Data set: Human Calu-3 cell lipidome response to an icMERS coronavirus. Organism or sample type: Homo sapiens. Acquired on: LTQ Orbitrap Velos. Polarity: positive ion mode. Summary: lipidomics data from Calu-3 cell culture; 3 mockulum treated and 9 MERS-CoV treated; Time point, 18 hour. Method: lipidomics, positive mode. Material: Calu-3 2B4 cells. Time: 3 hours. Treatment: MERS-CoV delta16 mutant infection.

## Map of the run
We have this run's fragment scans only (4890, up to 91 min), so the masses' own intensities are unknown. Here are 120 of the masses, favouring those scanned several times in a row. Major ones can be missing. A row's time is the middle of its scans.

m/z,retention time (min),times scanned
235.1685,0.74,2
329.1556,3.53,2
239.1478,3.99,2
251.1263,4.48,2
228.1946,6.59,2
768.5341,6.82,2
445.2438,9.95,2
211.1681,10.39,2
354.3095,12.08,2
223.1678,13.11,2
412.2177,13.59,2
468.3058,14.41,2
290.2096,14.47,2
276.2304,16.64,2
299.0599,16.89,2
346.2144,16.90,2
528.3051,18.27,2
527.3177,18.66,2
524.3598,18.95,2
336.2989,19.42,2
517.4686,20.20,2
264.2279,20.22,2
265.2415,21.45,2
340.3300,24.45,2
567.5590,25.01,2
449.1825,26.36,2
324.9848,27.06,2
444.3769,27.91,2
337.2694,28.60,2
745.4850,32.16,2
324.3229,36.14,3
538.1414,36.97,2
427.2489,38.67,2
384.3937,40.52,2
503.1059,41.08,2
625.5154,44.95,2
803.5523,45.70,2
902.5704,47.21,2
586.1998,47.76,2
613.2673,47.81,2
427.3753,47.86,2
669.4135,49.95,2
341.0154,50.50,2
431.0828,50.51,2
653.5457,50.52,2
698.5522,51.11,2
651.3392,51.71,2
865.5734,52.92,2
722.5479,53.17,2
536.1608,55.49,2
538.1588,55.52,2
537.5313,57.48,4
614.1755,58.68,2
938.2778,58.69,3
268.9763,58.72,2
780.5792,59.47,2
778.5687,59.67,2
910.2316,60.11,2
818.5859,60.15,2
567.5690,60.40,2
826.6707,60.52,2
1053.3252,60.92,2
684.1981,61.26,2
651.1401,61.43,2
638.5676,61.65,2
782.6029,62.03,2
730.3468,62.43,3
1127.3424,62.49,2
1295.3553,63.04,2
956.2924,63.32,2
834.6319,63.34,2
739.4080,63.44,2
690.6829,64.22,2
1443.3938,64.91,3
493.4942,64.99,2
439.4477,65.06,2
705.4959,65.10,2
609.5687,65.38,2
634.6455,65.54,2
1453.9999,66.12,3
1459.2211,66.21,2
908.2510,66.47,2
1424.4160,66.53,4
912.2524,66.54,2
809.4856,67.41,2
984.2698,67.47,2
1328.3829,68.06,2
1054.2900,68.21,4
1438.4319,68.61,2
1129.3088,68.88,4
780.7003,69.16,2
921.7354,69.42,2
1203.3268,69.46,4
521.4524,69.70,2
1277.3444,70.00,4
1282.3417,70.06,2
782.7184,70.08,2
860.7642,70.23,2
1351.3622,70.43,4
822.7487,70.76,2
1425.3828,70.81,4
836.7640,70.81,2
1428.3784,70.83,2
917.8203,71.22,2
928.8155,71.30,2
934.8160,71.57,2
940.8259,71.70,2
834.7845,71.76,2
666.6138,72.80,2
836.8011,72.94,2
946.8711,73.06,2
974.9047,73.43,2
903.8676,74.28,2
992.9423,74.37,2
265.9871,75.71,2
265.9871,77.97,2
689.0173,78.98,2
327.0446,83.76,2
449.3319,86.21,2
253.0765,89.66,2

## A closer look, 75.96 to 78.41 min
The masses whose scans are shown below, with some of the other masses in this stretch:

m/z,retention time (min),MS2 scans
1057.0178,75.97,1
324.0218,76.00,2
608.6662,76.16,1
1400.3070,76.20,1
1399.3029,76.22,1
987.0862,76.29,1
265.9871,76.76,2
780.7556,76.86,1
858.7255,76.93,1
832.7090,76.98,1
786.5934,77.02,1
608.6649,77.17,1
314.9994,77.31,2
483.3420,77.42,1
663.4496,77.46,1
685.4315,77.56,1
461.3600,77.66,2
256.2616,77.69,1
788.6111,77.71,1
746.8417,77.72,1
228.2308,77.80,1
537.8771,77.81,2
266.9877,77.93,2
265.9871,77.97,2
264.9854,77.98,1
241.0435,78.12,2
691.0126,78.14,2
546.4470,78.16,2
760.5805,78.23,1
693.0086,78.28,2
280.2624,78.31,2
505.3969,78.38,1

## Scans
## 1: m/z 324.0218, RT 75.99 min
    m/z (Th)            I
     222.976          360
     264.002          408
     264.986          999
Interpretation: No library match. Formula candidates: C11H12NNaO7P+, score 0.17; C6H16NO10P2+, score 0.10. Precursor loses C2H4O2 to 264.002.

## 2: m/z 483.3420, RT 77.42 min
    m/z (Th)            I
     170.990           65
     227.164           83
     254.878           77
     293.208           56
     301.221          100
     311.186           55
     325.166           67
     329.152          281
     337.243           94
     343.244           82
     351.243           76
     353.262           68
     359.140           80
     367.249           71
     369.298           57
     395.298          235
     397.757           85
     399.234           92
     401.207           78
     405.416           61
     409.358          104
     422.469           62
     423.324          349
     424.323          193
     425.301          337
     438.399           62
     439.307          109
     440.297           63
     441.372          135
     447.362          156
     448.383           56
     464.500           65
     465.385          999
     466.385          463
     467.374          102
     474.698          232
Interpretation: Ion formula probably C29H48NaO4+. Another ion of the same compound would help confirm this.

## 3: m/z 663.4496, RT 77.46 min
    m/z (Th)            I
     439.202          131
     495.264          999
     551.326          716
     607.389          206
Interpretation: [M+H]+ of C42H63O4P; best candidate, uncertain: Tris(2,4-di-tert-butylphenyl)phosphate, CC(C)(C)c1ccc(OP(=O)(Oc2ccc(C(C)(C)C)cc2C(C)(C)C)Oc2ccc(C(C)(C)C)cc2C(C)(C)C)c(C(C)(C)C)c1. Class: Organic phosphoric acids and derivatives.
Possible structures for C42H63O4P [M+H]+ (probability):
  54% Tris(2,4-di-tert-butylphenyl)phosphate, CC(C)(C)c1ccc(OP(=O)(Oc2ccc(C(C)(C)C)cc2C(C)(C)C)Oc2ccc(C(C)(C)C)cc2C(C)(C)C)c(C(C)(C)C)c1
  4% tris(3,5-ditert-butylphenyl) phosphate, CC(C)(C)c1cc(OP(=O)(Oc2cc(C(C)(C)C)cc(C(C)(C)C)c2)Oc2cc(C(C)(C)C)cc(C(C)(C)C)c2)cc(C(C)(C)C)c1
  42% something else
Assigned peaks:
  m/z 439.202 C26H32O4P+
  m/z 495.264 C30H40O4P+ loss of C12H24
  m/z 551.326 C34H48O4P+ loss of C8H16
  m/z 607.389 C38H56O4P+ loss of C4H8

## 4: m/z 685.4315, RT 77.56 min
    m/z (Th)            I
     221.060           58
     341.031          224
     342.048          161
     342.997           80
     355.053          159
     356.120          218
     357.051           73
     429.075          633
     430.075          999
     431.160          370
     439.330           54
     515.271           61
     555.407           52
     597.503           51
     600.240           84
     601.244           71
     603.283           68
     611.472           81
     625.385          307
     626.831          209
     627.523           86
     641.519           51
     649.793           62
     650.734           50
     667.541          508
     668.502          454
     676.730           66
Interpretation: Composition C42H63NaO4P+; not identified further. Another ion of the same compound would help confirm this.

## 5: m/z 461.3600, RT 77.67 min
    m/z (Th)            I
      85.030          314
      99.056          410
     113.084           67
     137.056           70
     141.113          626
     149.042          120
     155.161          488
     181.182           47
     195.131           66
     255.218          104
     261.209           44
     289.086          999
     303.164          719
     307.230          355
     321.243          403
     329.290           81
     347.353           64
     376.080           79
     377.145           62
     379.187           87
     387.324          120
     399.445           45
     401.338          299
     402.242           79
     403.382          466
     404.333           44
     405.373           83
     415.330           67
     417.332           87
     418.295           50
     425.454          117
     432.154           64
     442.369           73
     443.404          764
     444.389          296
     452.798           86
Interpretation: Ion formula probably C29H49O4+. A better scan would help confirm this. Some main peaks are unassigned, so the spectrum may be mixed.

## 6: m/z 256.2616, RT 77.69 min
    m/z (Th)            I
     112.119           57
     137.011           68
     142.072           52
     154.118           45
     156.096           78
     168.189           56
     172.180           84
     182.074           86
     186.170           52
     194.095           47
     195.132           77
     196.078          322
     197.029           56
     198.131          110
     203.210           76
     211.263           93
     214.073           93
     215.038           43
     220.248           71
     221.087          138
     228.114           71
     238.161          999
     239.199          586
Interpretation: Ion formula probably C16H34NO+. Some main peaks are unassigned, so the spectrum may be mixed.

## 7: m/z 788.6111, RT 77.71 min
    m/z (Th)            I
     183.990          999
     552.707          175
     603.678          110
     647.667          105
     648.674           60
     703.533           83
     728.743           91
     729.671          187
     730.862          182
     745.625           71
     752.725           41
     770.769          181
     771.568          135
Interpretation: Ion formula probably C44H87NO8P+.

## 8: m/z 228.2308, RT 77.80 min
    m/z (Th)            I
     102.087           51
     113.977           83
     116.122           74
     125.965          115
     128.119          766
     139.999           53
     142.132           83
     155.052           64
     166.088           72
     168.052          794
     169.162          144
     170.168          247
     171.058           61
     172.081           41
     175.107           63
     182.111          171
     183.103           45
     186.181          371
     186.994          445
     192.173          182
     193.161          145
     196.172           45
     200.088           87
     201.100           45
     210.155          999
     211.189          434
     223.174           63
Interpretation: Ion formula probably C14H30NO+. Some main peaks are unassigned, so the spectrum may be mixed.

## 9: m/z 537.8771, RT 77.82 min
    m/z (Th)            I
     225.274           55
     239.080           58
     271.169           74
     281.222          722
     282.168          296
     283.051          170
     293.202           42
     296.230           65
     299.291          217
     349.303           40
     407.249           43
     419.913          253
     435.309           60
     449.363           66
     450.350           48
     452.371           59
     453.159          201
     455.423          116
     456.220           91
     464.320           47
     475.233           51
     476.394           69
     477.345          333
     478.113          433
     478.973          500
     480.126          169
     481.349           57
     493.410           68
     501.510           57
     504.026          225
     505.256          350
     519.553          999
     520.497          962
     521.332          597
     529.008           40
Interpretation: Reads as inorganic or metal-containing ion. A better scan would help confirm this.

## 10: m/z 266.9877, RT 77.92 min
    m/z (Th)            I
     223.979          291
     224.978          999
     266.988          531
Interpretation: Reads as inorganic or metal-containing ion.

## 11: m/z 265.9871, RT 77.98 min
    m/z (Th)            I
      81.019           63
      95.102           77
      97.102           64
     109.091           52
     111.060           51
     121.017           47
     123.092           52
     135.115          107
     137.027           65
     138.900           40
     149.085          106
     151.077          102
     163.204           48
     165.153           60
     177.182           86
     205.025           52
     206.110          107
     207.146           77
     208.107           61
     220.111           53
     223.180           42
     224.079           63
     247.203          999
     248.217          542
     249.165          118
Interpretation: Reads as inorganic or metal-containing ion. A better scan would help confirm this.

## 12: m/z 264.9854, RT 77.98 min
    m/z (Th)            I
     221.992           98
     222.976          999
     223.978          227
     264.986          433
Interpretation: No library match. Formula candidates: C4H11O9P2+, score 0.10. Precursor loses C2H2O to 222.976.

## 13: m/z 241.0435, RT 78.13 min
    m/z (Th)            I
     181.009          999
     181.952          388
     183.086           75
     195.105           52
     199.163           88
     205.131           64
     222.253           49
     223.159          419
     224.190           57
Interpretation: Reads as inorganic or metal-containing ion. A better scan would help confirm this.

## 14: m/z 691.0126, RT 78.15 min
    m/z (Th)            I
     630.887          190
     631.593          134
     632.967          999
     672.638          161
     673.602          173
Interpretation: Reads as inorganic or metal-containing ion. A better scan would help confirm this.

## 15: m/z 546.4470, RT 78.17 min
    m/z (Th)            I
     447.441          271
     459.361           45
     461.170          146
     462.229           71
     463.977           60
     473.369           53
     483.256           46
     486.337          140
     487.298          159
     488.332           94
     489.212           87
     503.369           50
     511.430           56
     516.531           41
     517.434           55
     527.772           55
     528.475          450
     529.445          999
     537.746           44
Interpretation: Ion formula probably C34H60NO4+. A better scan would help confirm this.
Assigned peaks:
  m/z 529.445 C34H59NO3+•

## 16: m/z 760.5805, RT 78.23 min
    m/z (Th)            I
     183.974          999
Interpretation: Ion formula probably C42H83NO8P+. A better scan would help confirm this. Some main peaks are unassigned, so the spectrum may be mixed.

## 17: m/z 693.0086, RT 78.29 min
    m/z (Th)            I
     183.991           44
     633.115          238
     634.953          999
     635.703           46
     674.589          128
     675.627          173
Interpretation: Reads as inorganic or metal-containing ion. A better scan would help confirm this.

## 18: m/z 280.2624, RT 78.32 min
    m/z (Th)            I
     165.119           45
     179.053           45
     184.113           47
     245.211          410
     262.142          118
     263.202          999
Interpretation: Composition C18H34NO+; not identified further. A better scan would help confirm this. Some main peaks are unassigned, so the spectrum may be mixed.

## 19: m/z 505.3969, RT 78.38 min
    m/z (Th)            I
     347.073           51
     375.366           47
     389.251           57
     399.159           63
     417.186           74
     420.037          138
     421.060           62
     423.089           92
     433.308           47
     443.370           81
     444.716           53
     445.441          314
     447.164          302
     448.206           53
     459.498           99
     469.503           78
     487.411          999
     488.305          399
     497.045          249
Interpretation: Ion formula probably C30H53N2O4+. A better scan would help confirm this.

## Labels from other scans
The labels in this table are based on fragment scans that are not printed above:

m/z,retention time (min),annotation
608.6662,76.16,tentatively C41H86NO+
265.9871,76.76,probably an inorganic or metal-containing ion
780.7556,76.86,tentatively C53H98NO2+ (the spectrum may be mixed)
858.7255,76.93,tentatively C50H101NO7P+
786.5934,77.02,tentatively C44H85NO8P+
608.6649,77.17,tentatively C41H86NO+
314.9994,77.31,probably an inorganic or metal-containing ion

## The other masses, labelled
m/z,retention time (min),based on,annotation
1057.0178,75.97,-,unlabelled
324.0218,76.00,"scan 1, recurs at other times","unlabelled (perhaps background, or a peak's tail)"
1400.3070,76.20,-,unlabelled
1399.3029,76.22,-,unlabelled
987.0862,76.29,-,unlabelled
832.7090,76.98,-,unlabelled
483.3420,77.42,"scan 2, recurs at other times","tentatively C29H48NaO4+ (perhaps background, or a peak's tail)"
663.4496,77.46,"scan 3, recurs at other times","tentatively Tris(2,4-di-tert-butylphenyl)phosphate, C42H63O4P [M+H]+, usually a lab contaminant (perhaps background, or a peak's tail)"
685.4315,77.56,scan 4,probably C42H63NaO4P+
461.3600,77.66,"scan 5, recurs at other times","tentatively C29H49O4+ (the spectrum may be mixed) (perhaps background, or a peak's tail)"
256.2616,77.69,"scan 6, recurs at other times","tentatively C16H34NO+ (the spectrum may be mixed) (perhaps background, or a peak's tail)"
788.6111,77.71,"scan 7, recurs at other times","tentatively C44H87NO8P+ (perhaps background, or a peak's tail)"
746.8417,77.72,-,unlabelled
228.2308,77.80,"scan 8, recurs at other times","tentatively C14H30NO+ (the spectrum may be mixed) (perhaps background, or a peak's tail)"
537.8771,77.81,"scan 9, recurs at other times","probably an inorganic or metal-containing ion (perhaps background, or a peak's tail)"
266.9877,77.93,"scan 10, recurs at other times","probably an inorganic or metal-containing ion (perhaps background, or a peak's tail)"
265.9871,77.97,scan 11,probably an inorganic or metal-containing ion
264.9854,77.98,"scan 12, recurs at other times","unlabelled (perhaps background, or a peak's tail)"
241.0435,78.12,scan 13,probably an inorganic or metal-containing ion
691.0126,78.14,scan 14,probably an inorganic or metal-containing ion
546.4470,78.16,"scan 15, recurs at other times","tentatively C34H60NO4+ (perhaps background, or a peak's tail)"
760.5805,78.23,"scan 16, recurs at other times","tentatively C42H83NO8P+ (the spectrum may be mixed) (perhaps background, or a peak's tail)"
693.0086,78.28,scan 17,probably an inorganic or metal-containing ion
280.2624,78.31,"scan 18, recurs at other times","probably C18H34NO+ (the spectrum may be mixed) (perhaps background, or a peak's tail)"
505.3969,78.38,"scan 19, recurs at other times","tentatively C30H53N2O4+ (perhaps background, or a peak's tail)"